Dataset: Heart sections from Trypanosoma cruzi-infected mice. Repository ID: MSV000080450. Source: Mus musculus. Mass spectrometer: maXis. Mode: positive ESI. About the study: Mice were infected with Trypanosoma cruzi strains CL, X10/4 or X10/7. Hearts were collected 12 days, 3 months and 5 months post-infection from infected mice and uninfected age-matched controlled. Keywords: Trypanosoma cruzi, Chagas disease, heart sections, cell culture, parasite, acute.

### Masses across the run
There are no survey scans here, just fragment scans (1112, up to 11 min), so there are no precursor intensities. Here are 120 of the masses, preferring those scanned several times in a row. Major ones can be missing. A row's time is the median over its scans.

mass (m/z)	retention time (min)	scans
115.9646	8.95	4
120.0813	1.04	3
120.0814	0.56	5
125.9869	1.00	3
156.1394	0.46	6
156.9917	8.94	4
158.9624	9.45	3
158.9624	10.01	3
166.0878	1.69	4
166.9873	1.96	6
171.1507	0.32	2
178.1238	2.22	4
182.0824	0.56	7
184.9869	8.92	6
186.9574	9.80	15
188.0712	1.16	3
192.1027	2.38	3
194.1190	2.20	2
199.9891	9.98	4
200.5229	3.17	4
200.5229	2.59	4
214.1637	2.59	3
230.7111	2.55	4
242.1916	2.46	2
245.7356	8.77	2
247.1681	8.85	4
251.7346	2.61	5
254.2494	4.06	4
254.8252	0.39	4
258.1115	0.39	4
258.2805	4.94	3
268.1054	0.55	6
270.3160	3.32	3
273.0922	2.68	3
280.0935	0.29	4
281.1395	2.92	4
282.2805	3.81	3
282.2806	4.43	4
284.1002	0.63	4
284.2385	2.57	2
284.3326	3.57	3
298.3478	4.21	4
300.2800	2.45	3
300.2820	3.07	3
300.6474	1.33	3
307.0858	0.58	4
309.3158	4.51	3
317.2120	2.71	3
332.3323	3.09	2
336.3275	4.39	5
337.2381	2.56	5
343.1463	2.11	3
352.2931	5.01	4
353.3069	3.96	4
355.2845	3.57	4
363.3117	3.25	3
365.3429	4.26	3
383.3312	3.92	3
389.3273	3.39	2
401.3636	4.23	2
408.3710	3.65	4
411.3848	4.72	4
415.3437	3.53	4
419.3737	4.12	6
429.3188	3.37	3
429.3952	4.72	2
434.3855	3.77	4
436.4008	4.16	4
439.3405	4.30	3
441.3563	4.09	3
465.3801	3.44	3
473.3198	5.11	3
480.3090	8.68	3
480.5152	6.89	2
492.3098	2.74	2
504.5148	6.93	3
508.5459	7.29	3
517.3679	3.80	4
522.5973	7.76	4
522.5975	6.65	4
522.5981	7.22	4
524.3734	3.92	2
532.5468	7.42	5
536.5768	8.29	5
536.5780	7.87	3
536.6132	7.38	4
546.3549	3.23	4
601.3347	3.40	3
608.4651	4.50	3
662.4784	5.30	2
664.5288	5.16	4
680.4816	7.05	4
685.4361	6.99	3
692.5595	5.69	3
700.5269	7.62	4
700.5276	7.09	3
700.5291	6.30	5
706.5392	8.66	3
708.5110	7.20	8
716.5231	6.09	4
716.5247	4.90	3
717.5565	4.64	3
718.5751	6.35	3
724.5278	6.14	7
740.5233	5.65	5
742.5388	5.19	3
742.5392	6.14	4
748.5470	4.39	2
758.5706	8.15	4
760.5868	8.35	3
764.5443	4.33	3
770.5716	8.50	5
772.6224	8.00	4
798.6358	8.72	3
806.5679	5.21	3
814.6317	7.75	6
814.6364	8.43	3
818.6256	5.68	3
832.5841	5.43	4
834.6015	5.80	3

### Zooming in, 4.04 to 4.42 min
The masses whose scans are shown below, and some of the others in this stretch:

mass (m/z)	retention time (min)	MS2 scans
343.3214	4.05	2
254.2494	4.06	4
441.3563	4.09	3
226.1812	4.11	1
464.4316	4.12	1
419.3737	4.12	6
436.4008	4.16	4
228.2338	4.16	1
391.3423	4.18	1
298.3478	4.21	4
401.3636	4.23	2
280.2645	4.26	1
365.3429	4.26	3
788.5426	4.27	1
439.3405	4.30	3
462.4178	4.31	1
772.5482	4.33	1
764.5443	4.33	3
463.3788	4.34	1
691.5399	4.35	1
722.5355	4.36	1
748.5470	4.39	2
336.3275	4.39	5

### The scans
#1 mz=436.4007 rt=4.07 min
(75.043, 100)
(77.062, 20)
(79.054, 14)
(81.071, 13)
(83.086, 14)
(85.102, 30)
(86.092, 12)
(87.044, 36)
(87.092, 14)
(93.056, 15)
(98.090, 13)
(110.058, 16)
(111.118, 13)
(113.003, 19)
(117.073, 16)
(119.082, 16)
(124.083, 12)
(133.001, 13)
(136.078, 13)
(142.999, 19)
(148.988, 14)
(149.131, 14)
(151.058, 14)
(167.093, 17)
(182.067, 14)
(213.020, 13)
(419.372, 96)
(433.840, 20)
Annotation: Ion formula C24H54NO5+; adduct and structure open. Another ion of the same compound would help confirm this.

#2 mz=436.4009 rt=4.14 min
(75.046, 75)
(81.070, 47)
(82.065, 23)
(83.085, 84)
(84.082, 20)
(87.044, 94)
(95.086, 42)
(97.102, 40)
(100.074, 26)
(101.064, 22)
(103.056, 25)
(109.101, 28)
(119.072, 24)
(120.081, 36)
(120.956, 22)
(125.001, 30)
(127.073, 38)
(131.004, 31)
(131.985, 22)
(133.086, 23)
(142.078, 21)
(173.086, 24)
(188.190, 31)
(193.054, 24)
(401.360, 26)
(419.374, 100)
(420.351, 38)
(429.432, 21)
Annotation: Tentative composition C24H54NO5+. Another ion of the same compound would help confirm this. (p = 0.88).
Peak assignments:
419.374 C24H51O5+ loss of NH3
401.360 C24H49O4+ loss of H2O + NH3
119.072 C5H11O3+
109.101 C8H13+
103.056 C8H7+
97.102 C7H13+
95.086 C7H11+
87.044 C4H7O2+
83.085 C6H11+
81.070 C6H9+

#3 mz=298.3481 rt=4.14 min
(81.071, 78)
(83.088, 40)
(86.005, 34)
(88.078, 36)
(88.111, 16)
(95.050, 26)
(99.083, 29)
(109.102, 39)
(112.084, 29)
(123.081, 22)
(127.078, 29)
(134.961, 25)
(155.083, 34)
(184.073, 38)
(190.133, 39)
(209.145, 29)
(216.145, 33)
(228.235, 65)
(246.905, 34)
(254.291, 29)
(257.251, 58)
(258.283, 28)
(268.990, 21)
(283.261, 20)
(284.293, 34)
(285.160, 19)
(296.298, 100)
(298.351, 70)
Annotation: By mass alone: 81.071 C6H9+.

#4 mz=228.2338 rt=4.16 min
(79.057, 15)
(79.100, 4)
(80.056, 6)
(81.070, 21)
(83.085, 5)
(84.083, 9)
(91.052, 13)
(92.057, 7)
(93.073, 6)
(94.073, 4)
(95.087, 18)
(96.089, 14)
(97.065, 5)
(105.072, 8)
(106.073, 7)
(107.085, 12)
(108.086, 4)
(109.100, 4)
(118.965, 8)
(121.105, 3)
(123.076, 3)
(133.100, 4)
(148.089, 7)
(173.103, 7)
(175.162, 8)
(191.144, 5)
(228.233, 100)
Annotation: By mass alone: 83.085 C6H11+.

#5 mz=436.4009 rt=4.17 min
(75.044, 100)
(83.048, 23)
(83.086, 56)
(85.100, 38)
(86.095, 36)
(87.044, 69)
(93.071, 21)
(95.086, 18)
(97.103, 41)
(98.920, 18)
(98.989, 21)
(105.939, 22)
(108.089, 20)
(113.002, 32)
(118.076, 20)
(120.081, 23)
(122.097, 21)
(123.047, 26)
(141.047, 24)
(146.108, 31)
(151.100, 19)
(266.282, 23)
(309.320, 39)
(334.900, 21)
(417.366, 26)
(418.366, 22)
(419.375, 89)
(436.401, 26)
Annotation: Tentative composition C24H54NO5+. Another ion of the same compound would help confirm this. (p = 0.88).
Peak assignments:
436.401 precursor
419.375 C24H51O5+ loss of NH3
97.103 C7H13+
95.086 C7H11+
93.071 C7H9+
87.044 C4H7O2+
85.100 C6H13+
83.086 C6H11+
75.044 C3H7O2+

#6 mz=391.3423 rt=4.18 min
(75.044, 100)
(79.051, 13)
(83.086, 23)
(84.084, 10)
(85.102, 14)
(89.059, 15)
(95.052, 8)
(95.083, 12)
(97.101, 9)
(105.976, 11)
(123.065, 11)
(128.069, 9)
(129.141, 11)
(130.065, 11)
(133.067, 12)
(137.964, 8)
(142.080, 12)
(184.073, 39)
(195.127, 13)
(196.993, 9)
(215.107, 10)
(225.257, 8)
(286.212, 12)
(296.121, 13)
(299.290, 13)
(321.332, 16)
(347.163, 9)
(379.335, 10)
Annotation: By mass alone: 129.141 C7H17N2+, 97.101 C7H13+, 89.059 C4H9O2+, 85.102 C6H13+, 83.086 C6H11+, 75.044 C3H7O2+. Often a marker: 89.059 (polyethylene glycol unit); isomers are possible.

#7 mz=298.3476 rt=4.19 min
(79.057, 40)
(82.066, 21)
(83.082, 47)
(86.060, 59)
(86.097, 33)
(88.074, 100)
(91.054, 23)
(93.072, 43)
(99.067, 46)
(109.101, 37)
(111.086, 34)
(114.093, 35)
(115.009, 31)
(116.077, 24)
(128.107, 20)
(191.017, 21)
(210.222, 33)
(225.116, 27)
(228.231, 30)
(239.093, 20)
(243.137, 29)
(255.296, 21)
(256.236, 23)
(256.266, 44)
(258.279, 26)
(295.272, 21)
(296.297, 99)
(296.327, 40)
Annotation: Tentative composition C20H44N+.

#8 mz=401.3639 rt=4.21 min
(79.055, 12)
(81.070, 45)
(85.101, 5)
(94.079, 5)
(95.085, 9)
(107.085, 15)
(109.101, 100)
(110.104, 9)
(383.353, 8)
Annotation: C24H49O4+; most likely C24H48O4 as [M+H]+. No structure assigned. (p = 0.73). Class: Fatty Acyls.
Peak assignments:
383.353 C24H47O3+ loss of H2O
109.101 C8H13+
107.085 C8H11+
95.085 C7H11+
85.101 C6H13+
81.070 C6H9+
79.055 C6H7+

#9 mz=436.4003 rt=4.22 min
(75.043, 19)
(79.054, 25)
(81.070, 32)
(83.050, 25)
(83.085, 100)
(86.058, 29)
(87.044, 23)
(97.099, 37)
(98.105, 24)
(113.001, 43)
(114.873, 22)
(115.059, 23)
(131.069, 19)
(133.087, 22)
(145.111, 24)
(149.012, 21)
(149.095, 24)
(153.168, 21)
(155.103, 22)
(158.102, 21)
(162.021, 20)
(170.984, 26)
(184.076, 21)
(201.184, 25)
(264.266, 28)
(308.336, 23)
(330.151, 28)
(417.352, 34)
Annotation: By mass alone: 87.044 C4H7O2+, 83.085 C6H11+, 75.043 C3H7O2+.

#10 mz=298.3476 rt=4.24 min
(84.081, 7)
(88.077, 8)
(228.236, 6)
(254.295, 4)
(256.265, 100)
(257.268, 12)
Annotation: Tentative composition C20H44N+. Some main peaks are unassigned, so the spectrum may be mixed.

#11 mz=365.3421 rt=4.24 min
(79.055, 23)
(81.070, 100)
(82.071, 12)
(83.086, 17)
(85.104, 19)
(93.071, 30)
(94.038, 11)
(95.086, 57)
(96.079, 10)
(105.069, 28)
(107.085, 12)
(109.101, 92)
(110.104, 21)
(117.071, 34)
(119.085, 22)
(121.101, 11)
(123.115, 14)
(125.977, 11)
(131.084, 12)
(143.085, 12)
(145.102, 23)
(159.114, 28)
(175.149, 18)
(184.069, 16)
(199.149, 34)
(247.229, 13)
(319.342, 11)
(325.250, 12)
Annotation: Elutes with scan 8, and the two masses fit one molecule, C24H48O4, as [M+H]+ there and [M+H-2H2O]+ here. The ion is then C24H45O2+.
Peak assignments:
175.149 C13H19+
145.102 C11H13+
121.101 C9H13+
119.085 C9H11+
117.071 C9H9+
109.101 C8H13+
107.085 C8H11+
105.069 C8H9+
95.086 C7H11+
93.071 C7H9+
83.086 C6H11+
81.070 C6H9+
79.055 C6H7+

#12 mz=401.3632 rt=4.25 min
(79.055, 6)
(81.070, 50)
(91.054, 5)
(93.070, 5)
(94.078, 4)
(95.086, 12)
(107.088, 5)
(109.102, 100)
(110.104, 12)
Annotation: Tentative composition C24H49O4+. (p = 0.75). Class: Fatty Acyls.
Peak assignments:
109.102 C8H13+
95.086 C7H11+
93.070 C7H9+
91.054 C7H7+
81.070 C6H9+
79.055 C6H7+

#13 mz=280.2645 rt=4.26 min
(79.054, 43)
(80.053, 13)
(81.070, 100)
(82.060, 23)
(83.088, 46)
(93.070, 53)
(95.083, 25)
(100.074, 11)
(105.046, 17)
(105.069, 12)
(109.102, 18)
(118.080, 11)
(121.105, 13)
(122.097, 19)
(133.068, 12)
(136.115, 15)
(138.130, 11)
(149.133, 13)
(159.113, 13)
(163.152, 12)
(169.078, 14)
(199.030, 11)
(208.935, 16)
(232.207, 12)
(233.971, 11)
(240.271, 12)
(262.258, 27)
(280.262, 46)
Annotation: Ion formula C18H34NO+; adduct and structure open.

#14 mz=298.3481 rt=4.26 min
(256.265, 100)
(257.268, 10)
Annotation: Tentative composition C20H44N+. Some main peaks are unassigned, so the spectrum may be mixed.

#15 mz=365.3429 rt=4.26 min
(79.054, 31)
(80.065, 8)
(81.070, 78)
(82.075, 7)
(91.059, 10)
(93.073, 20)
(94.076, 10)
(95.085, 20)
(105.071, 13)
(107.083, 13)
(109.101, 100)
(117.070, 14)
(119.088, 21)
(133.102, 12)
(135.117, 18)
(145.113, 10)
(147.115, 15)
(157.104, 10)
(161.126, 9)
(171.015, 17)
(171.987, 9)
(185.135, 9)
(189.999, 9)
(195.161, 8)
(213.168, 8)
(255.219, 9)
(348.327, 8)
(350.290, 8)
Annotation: Appears at about the same time as scan 8, and the two masses fit one molecule, C24H48O4, as [M+H]+ there and [M+H-2H2O]+ here. The ion is then C24H45O2+.
Peak assignments:
135.117 C10H15+
133.102 C10H13+
117.070 C9H9+
109.101 C8H13+
105.071 C8H9+
95.085 C7H11+
81.070 C6H9+
79.054 C6H7+

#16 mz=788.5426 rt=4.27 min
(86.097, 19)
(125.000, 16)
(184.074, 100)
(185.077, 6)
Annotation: Likely the lipid PS 36:2 (C42H78NO10P, [M+H]+). (p = 0.85).
Peak assignments:
86.097 C5H12N+

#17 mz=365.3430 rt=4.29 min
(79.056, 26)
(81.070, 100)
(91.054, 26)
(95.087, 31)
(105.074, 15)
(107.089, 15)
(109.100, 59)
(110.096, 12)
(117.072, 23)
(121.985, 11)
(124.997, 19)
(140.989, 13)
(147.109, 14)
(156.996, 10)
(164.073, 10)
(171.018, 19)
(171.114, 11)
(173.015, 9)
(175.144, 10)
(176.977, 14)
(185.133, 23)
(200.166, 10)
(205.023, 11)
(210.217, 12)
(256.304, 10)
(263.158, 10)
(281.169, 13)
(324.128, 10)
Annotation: Comes out with scan 8, and together they fit one molecule, C24H48O4, as [M+H]+ there and [M+H-2H2O]+ here. That would make the ion C24H45O2+.

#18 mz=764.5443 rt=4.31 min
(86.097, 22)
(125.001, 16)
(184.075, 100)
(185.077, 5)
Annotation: Tentative composition C40H79NO10P+. (p = 0.59). Class: Glycerophospholipids.
Peak assignments:
86.097 C5H12N+

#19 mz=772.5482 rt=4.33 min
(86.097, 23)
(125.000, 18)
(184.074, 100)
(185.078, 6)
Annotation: Likely the lipid PC 34:3;O (C42H78NO9P, [M+H]+). (p = 0.87).
Peak assignments:
86.097 C5H12N+

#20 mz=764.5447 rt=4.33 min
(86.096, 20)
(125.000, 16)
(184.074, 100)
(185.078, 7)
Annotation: Tentative composition C40H79NO10P+. (p = 0.59). Class: Glycerophospholipids.
Peak assignments:
86.096 C5H12N+

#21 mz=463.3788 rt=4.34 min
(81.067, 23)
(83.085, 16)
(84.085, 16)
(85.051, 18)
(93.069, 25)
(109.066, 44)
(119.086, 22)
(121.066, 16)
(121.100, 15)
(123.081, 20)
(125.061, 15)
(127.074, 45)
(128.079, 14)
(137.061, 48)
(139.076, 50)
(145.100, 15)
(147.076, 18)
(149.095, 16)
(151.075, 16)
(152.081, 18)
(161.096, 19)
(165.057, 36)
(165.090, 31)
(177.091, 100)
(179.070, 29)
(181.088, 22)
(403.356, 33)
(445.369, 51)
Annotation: Tentative composition C29H51O4+. (p = 0.85).
Peak assignments:
445.369 C29H49O3+ loss of H2O
403.356 C27H47O2+ loss of C2H4O2
181.088 C10H13O3+
179.070 C10H11O3+
177.091 C11H13O2+
165.090 C10H13O2+
165.057 C9H9O3+
161.096 C11H13O+
151.075 C9H11O2+
149.095 C10H13O+
139.076 C8H11O2+
137.061 C8H9O2+
127.074 C7H11O2+
125.061 C7H9O2+
123.081 C8H11O+
121.066 C8H9O+
119.086 C9H11+
109.066 C7H9O+
93.069 C7H9+
83.085 C6H11+

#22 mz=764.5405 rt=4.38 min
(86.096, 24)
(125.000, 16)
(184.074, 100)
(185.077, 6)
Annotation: Tentative composition C40H79NO10P+. (p = 0.59). Class: Glycerophospholipids.
Peak assignments:
86.096 C5H12N+

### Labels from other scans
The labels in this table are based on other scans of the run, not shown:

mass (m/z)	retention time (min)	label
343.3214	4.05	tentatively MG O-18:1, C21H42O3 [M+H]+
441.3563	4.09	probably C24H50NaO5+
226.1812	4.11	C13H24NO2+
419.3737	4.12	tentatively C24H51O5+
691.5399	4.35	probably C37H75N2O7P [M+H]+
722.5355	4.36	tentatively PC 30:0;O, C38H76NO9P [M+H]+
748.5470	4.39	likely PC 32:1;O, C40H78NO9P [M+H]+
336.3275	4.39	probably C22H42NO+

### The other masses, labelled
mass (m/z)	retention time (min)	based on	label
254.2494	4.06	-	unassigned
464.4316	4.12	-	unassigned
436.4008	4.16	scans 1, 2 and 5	probably C24H54NO5+
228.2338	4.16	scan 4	unassigned
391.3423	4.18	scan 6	unassigned
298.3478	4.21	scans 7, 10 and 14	tentatively C20H44N+
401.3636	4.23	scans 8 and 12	probably C24H48O4 [M+H]+
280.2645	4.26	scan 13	probably C18H34NO+
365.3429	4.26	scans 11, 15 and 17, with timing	probably [M+H-2H2O]+ of the molecule that gives 401.3636 (C24H48O4)
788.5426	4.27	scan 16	likely PS 36:2, C42H78NO10P [M+H]+
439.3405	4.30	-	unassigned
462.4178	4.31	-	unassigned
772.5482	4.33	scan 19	likely PC 34:3;O, C42H78NO9P [M+H]+
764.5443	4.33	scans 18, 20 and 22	tentatively C40H79NO10P+
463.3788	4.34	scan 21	tentatively C29H51O4+

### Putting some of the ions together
- At 4.23 min, 2 masses probably come from one molecule, C24H48O4: 401.3636 [M+H]+ and 365.3429 [M+H-2H2O]+.